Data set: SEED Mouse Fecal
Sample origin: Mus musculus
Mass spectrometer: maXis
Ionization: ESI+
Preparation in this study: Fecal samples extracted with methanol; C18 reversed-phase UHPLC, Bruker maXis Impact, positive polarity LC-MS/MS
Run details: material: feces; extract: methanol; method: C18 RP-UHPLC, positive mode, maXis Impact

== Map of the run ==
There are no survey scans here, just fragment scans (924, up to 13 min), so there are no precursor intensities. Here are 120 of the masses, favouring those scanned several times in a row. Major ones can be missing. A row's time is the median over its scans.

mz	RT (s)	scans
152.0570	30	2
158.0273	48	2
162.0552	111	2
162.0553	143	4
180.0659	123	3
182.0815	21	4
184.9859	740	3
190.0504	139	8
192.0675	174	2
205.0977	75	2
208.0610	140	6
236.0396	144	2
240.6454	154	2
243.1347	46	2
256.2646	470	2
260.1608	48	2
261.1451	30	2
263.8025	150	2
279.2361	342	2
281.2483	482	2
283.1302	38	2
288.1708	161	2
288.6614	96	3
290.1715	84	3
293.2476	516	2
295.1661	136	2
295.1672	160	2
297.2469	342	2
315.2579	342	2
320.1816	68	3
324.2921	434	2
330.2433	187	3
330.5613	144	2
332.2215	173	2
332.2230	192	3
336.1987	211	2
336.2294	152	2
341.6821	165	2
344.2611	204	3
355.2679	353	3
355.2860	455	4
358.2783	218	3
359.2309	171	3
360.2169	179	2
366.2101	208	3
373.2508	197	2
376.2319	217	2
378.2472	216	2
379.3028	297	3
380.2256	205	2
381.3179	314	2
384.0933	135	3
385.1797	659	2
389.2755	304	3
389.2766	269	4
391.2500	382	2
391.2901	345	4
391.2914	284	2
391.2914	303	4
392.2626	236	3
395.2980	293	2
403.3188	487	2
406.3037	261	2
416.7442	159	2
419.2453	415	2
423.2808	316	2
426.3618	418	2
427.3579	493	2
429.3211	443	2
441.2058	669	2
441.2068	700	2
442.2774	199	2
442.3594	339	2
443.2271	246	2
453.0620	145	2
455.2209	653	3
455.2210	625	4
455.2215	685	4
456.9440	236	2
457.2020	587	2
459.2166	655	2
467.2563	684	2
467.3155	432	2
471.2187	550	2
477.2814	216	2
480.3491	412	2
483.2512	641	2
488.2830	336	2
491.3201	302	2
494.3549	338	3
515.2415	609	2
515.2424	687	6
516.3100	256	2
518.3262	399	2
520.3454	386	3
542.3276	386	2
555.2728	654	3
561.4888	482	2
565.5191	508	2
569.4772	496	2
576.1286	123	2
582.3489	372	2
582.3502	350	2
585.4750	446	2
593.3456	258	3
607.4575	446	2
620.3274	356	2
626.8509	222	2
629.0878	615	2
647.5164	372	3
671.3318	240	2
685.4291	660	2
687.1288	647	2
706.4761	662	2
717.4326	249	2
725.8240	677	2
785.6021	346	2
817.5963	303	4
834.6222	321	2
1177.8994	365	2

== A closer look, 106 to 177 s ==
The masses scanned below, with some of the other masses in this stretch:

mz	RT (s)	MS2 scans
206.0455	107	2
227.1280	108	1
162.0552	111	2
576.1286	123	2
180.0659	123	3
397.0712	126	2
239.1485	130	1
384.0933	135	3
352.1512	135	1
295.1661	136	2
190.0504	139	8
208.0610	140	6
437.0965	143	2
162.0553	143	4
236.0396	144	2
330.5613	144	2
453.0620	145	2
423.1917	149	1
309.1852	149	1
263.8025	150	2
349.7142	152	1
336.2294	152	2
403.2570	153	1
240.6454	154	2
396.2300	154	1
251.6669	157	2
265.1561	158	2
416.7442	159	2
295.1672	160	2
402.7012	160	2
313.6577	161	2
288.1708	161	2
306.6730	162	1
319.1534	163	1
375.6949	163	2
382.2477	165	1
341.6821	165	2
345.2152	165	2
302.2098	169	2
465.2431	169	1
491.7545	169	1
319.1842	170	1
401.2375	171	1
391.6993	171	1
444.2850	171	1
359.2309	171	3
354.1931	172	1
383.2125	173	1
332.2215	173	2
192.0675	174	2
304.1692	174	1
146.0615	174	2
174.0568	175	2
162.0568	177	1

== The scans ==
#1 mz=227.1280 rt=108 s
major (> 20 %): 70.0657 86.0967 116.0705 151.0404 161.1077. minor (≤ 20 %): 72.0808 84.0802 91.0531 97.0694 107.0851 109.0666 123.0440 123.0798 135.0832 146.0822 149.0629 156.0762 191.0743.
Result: By mass alone: 86.0967 C5H12N+, 84.0802 C5H10N+, 72.0808 C4H10N+, 70.0657 C4H8N+. Often a marker: 86.0967 (leucine or isoleucine immonium), 70.0657 (proline immonium); isomers are possible. No formula scored well. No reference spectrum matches.

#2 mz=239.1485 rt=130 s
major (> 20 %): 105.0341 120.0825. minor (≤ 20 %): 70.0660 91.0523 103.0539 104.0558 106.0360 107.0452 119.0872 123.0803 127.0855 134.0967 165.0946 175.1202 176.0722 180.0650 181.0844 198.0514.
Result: By mass alone: 70.0660 C4H8N+. Tentative formulas, best first: C11H19N4O2+ 0.10. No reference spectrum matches.

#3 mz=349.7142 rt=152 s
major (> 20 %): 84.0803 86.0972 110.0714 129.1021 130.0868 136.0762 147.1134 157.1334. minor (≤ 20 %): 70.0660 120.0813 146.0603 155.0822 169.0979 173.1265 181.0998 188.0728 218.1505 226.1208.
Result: By mass alone: 86.0972 C5H12N+, 84.0803 C5H10N+, 70.0660 C4H8N+. Often a marker: 86.0972 (leucine or isoleucine immonium), 84.0803 (lysine or pipecolate immonium), 70.0660 (proline immonium); isomers are possible. No formula scored well. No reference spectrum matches.

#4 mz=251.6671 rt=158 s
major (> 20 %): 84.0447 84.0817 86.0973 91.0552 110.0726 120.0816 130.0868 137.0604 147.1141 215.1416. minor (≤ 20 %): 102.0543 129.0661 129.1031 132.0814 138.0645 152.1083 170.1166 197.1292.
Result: No formula scored well. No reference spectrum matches.

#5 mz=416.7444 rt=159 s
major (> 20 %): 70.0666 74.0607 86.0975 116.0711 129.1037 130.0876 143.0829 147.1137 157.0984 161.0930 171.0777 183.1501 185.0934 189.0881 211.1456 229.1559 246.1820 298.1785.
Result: By mass alone: 116.0711 C5H10NO2+, 86.0975 C5H12N+, 74.0607 C3H8NO+, 70.0666 C4H8N+. Often a marker: 86.0975 (leucine or isoleucine immonium), 70.0666 (proline immonium); isomers are possible. No formula scored well. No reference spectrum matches.

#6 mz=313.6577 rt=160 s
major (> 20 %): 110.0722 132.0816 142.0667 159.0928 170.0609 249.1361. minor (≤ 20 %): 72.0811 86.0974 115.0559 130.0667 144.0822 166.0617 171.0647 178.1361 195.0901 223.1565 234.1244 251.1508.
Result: By mass alone: 86.0974 C5H12N+, 72.0811 C4H10N+. No formula scored well. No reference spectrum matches.

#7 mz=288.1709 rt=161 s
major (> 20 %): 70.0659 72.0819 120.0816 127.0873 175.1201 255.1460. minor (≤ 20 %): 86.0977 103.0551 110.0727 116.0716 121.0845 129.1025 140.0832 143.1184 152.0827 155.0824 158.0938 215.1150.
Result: Tentative formulas, best first: C16H22N3O2+ 0.62. Top candidate: [M+H]+ of C16H21N3O2. Assuming C16H22N3O2+: fragments: 158.0938 C6H12N3O2+, 155.0824 C7H11N2O2+, 152.0827 C7H10N3O+, 143.1184 C7H15N2O+, 140.0832 C6H10N3O+, 129.1025 C6H13N2O+, 127.0873 C6H11N2O+, 116.0716 C5H10NO2+, 110.0727 C5H8N3+, 103.0551 C8H7+, 86.0977 C5H12N+, 72.0819 C4H10N+, 70.0659 C4H8N+. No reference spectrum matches.

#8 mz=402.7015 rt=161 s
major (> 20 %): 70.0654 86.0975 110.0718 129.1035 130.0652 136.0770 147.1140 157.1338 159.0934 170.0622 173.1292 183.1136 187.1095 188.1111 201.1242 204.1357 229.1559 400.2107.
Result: By mass alone: 86.0975 C5H12N+, 70.0654 C4H8N+. Often a marker: 86.0975 (leucine or isoleucine immonium), 70.0654 (proline immonium); isomers are possible. No formula scored well. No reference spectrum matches.

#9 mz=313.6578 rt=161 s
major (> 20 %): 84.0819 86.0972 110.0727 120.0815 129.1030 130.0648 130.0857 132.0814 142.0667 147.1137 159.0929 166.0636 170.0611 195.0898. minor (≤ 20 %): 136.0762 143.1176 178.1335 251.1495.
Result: By mass alone: 86.0972 C5H12N+, 84.0819 C5H10N+. Often a marker: 86.0972 (leucine or isoleucine immonium), 84.0819 (lysine or pipecolate immonium); isomers are possible. No formula scored well. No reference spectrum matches.

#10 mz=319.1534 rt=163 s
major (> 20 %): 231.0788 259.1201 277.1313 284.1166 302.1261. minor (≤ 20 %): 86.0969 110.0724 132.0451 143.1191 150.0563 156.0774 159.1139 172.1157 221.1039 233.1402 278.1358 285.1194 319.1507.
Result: Ion formula probably C14H19N6O3+. This scan alone may not settle the call. (p = 0.73).
Fragment ions:
- 86.0969: C5H12N+
- 110.0724: C5H8N3+
- 132.0451: C8H6NO+
- 143.1191: C7H15N2O+
- 150.0563: C8H8NO2+
- 156.0774: C6H10N3O2+
- 159.1139: C7H15N2O2+
- 221.1039: C10H13N4O2+
- 231.0788: C12H11N2O3+
- 233.1402: C12H17N4O+
- 259.1201: C13H15N4O2+
- 277.1313: C13H17N4O3+
- 284.1166: C14H14N5O2+
- 302.1261: C14H16N5O3+
- 319.1507: C14H19N6O3+ (precursor)

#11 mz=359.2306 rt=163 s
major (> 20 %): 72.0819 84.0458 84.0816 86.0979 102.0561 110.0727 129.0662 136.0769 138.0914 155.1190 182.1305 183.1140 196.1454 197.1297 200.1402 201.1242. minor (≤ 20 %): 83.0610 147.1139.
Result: Ion formula probably C16H31N4O5+. (p = 0.69).
Fragment ions:
- 72.0819: C4H10N+
- 83.0610: C4H7N2+
- 84.0458: C4H6NO+
- 84.0816: C5H10N+
- 86.0979: C5H12N+
- 102.0561: C4H8NO2+
- 110.0727: C5H8N3+
- 129.0662: C5H9N2O2+
- 136.0769: C8H10NO+
- 138.0914: C8H12NO+
- 147.1139: C6H15N2O2+
- 155.1190: C8H15N2O+
- 182.1305: C9H16N3O+
- 183.1140: C9H15N2O2+
- 196.1454: C10H18N3O+
- 197.1297: C10H17N2O2+
- 200.1402: C9H18N3O2+
- 201.1242: C9H17N2O3+
Ranked candidates for C16H30N4O5 [M+H]+:
- Gln-Val-Leu, CC(C)CC(NC(=O)C(NC(=O)C(N)CCC(N)=O)C(C)C)C(=O)O: 0.07
- Gln-Val-Ile, CCC(C)C(NC(=O)C(NC(=O)C(N)CCC(N)=O)C(C)C)C(=O)O: 0.03
- not listed: 0.90

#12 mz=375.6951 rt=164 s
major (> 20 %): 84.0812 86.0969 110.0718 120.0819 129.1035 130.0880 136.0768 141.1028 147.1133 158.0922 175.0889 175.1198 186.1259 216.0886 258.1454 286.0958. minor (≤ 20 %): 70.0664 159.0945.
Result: By mass alone: 86.0969 C5H12N+, 84.0812 C5H10N+, 70.0664 C4H8N+. Often a marker: 86.0969 (leucine or isoleucine immonium), 84.0812 (lysine or pipecolate immonium), 70.0664 (proline immonium); isomers are possible. No formula scored well. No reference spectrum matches.

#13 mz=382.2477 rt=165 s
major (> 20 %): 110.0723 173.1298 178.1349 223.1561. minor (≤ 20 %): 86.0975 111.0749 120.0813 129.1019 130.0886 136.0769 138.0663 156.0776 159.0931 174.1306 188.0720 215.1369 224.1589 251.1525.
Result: Likely formula C18H31N5O4 ([M+H]+, ion C18H32N5O4+). (p = 0.98). Likely class: Polypeptides.
Fragment ions:
- 86.0975: C5H12N+
- 110.0723: C5H8N3+
- 129.1019: C6H13N2O+
- 130.0886: C6H12NO2+
- 136.0769: C8H10NO+
- 138.0663: C6H8N3O+
- 156.0776: C6H10N3O2+
- 159.0931: C10H11N2+
- 173.1298: C8H17N2O2+
- 178.1349: C10H16N3+
- 188.0720: C11H10NO2+
- 223.1561: C11H19N4O+
Ranked candidates for C18H31N5O4 [M+H]+:
- CCC(C)C(NC(=O)C(NC(=O)C(N)Cc1cnc[nH]1)C(C)CC)C(=O)O: 0.07
- CCC(C)C(NC(=O)C(N)Cc1cnc[nH]1)C(=O)NC(CC(C)C)C(=O)O: 0.03
- not listed: 0.90

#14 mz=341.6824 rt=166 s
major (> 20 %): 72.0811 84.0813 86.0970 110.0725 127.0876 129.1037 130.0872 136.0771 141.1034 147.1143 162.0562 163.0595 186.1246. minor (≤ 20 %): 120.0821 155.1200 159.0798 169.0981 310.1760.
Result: By mass alone: 86.0970 C5H12N+, 84.0813 C5H10N+, 72.0811 C4H10N+. Often a marker: 86.0970 (leucine or isoleucine immonium), 84.0813 (lysine or pipecolate immonium); isomers are possible. No formula scored well. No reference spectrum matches.

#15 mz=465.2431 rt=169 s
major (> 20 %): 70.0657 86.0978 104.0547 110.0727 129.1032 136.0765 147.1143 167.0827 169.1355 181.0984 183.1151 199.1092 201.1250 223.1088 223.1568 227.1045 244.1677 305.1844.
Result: By mass alone: 86.0978 C5H12N+, 70.0657 C4H8N+. Often a marker: 86.0978 (leucine or isoleucine immonium), 70.0657 (proline immonium); isomers are possible. Tentative formulas, best first: C24H37N2O5S+ 0.09. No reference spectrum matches.

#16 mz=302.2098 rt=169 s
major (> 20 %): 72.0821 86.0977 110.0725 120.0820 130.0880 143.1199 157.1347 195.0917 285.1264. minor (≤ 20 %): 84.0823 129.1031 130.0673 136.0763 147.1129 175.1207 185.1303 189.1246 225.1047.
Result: Likely formula C14H27N3O4 ([M+H]+, ion C14H28N3O4+). This scan alone may not settle the call. (p = 0.91).
Fragment ions:
- 72.0821: C4H10N+
- 84.0823: C5H10N+
- 86.0977: C5H12N+
- 110.0725: C5H8N3+
- 129.1031: C6H13N2O+
- 130.0673: C9H8N+
- 130.0880: C6H12NO2+
- 136.0763: C8H10NO+
- 143.1199: C7H15N2O+
- 147.1129: C6H15N2O2+
- 157.1347: C8H17N2O+
- 185.1303: C9H17N2O2+
- 189.1246: C8H17N2O3+
Ranked candidates for C14H27N3O4 [M+H]+:
- Ala-Leu-Val, CC(C)CC(NC(=O)C(C)N)C(=O)NC(C(=O)O)C(C)C: 0.11
- Ala-Ile-Val, CCC(C)C(NC(=O)C(C)N)C(=O)NC(C(=O)O)C(C)C: 0.10
- Leu-Ala-Val, CC(C)CC(N)C(=O)NC(C)C(=O)NC(C(=O)O)C(C)C: 0.03
- not listed: 0.76

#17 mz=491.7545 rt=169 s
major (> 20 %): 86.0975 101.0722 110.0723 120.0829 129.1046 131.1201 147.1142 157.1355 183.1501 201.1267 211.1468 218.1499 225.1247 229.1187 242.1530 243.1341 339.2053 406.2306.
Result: By mass alone: 131.1201 C6H15N2O+, 129.1046 C6H13N2O+, 101.0722 C4H9N2O+, 86.0975 C5H12N+. Often a marker: 86.0975 (leucine or isoleucine immonium); isomers are possible. No formula scored well. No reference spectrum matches.

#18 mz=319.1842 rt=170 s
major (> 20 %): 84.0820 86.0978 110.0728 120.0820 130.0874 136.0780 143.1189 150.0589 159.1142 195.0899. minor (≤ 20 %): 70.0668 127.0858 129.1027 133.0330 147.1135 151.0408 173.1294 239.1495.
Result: By mass alone: 86.0978 C5H12N+, 84.0820 C5H10N+, 70.0668 C4H8N+. Often a marker: 86.0978 (leucine or isoleucine immonium), 84.0820 (lysine or pipecolate immonium), 70.0668 (proline immonium); isomers are possible. No formula scored well. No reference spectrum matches.

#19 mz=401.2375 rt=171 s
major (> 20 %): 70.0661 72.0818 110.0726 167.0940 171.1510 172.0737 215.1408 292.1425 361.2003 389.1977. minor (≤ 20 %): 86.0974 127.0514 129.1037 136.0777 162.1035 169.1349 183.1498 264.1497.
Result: By mass alone: 86.0974 C5H12N+, 72.0818 C4H10N+, 70.0661 C4H8N+. Often a marker: 86.0974 (leucine or isoleucine immonium), 70.0661 (proline immonium); isomers are possible. No formula scored well. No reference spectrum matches.

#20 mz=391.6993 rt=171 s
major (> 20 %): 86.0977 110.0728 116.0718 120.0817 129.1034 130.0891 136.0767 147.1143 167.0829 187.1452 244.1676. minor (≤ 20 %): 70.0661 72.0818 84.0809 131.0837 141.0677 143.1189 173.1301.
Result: By mass alone: 116.0718 C5H10NO2+, 86.0977 C5H12N+, 84.0809 C5H10N+, 72.0818 C4H10N+, 70.0661 C4H8N+. Often a marker: 84.0809 (lysine or pipecolate immonium), 70.0661 (proline immonium); isomers are possible. No formula scored well. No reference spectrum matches.

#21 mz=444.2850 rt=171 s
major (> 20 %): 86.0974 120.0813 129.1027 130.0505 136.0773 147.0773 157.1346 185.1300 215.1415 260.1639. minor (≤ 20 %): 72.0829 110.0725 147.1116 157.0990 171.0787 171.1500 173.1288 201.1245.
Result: By mass alone: 147.1116 C6H15N2O2+, 86.0974 C5H12N+, 72.0829 C4H10N+. Often a marker: 86.0974 (leucine or isoleucine immonium); isomers are possible. No formula scored well. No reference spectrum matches.

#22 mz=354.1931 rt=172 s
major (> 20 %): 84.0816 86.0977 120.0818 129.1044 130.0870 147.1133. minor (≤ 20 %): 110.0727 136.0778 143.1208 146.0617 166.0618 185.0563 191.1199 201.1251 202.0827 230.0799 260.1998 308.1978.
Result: By mass alone: 129.1044 C6H13N2O+, 86.0977 C5H12N+, 84.0816 C5H10N+. Often a marker: 84.0816 (lysine or pipecolate immonium); isomers are possible. Tentative formulas, best first: C19H24N5O2+ 0.11. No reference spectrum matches.

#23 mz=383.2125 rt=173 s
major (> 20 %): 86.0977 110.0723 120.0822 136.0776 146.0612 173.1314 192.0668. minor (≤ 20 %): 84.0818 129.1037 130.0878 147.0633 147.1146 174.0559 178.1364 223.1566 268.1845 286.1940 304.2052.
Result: By mass alone: 86.0977 C5H12N+, 84.0818 C5H10N+. Often a marker: 86.0977 (leucine or isoleucine immonium); isomers are possible. No formula scored well. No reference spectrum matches.

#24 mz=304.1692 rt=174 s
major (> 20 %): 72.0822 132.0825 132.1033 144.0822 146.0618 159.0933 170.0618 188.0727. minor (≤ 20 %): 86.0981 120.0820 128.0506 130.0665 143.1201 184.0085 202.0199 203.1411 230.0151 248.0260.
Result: Tentatively Val-trp, CC(C)C(N)C(=O)NC(Cc1c[nH]c2ccccc12)C(=O)O or a related isomer (C16H21N3O3, [M+H]+). (p = 0.59). Likely class: Carboxylic acids and derivatives.
Fragment ions:
- 72.0822: C4H10N+
- 86.0981: C5H12N+
- 128.0506: C9H6N+
- 130.0665: C9H8N+
- 132.0825: C9H10N+
- 132.1033: C6H14NO2+
- 143.1201: C7H15N2O+
- 144.0822: C10H10N+
- 146.0618: C9H8NO+
- 159.0933: C10H11N2+
- 170.0618: C11H8NO+
- 188.0727: C11H10NO2+

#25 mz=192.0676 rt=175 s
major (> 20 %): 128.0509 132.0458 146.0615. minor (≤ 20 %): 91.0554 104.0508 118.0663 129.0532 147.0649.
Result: Ion formula probably C10H10NO3+. This scan alone may not settle the call. (p = 0.87).
Fragment ions:
- 118.0663: C8H8N+
- 128.0509: C9H6N+
- 132.0458: C8H6NO+
- 146.0615: C9H8NO+

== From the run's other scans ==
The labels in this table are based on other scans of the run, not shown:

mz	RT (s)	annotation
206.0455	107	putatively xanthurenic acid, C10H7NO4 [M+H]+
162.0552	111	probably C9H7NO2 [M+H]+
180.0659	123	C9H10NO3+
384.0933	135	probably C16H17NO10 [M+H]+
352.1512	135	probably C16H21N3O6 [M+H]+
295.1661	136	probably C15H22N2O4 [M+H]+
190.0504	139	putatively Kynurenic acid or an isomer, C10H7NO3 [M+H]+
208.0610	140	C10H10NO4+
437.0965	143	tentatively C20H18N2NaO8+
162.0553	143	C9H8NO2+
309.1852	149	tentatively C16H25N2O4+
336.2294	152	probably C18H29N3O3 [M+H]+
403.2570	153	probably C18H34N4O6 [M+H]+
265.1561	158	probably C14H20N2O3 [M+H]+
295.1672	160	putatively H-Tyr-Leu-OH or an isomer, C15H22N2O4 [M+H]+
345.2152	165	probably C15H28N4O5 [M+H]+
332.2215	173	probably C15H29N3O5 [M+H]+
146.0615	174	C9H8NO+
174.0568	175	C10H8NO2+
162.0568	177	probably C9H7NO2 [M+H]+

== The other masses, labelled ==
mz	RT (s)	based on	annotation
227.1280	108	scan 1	no label
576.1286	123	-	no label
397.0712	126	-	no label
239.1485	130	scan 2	no label
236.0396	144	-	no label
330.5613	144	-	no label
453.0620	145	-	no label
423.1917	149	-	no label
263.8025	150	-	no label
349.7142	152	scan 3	no label
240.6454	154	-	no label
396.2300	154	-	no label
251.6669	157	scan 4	no label
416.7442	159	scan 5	no label
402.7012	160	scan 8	no label
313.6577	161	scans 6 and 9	no label
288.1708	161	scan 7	no label
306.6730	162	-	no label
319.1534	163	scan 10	tentatively C14H19N6O3+
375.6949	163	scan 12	no label
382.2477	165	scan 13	probably C18H31N5O4 [M+H]+
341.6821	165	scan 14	no label
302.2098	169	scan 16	probably C14H27N3O4 [M+H]+
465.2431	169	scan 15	no label
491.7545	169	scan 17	no label
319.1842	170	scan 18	no label
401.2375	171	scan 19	no label
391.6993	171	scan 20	no label
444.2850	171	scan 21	no label
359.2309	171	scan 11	tentatively C16H31N4O5+
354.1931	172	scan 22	no label
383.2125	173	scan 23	no label
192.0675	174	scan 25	tentatively C10H10NO3+
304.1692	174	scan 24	tentatively Val-trp or an isomer, C16H21N3O3 [M+H]+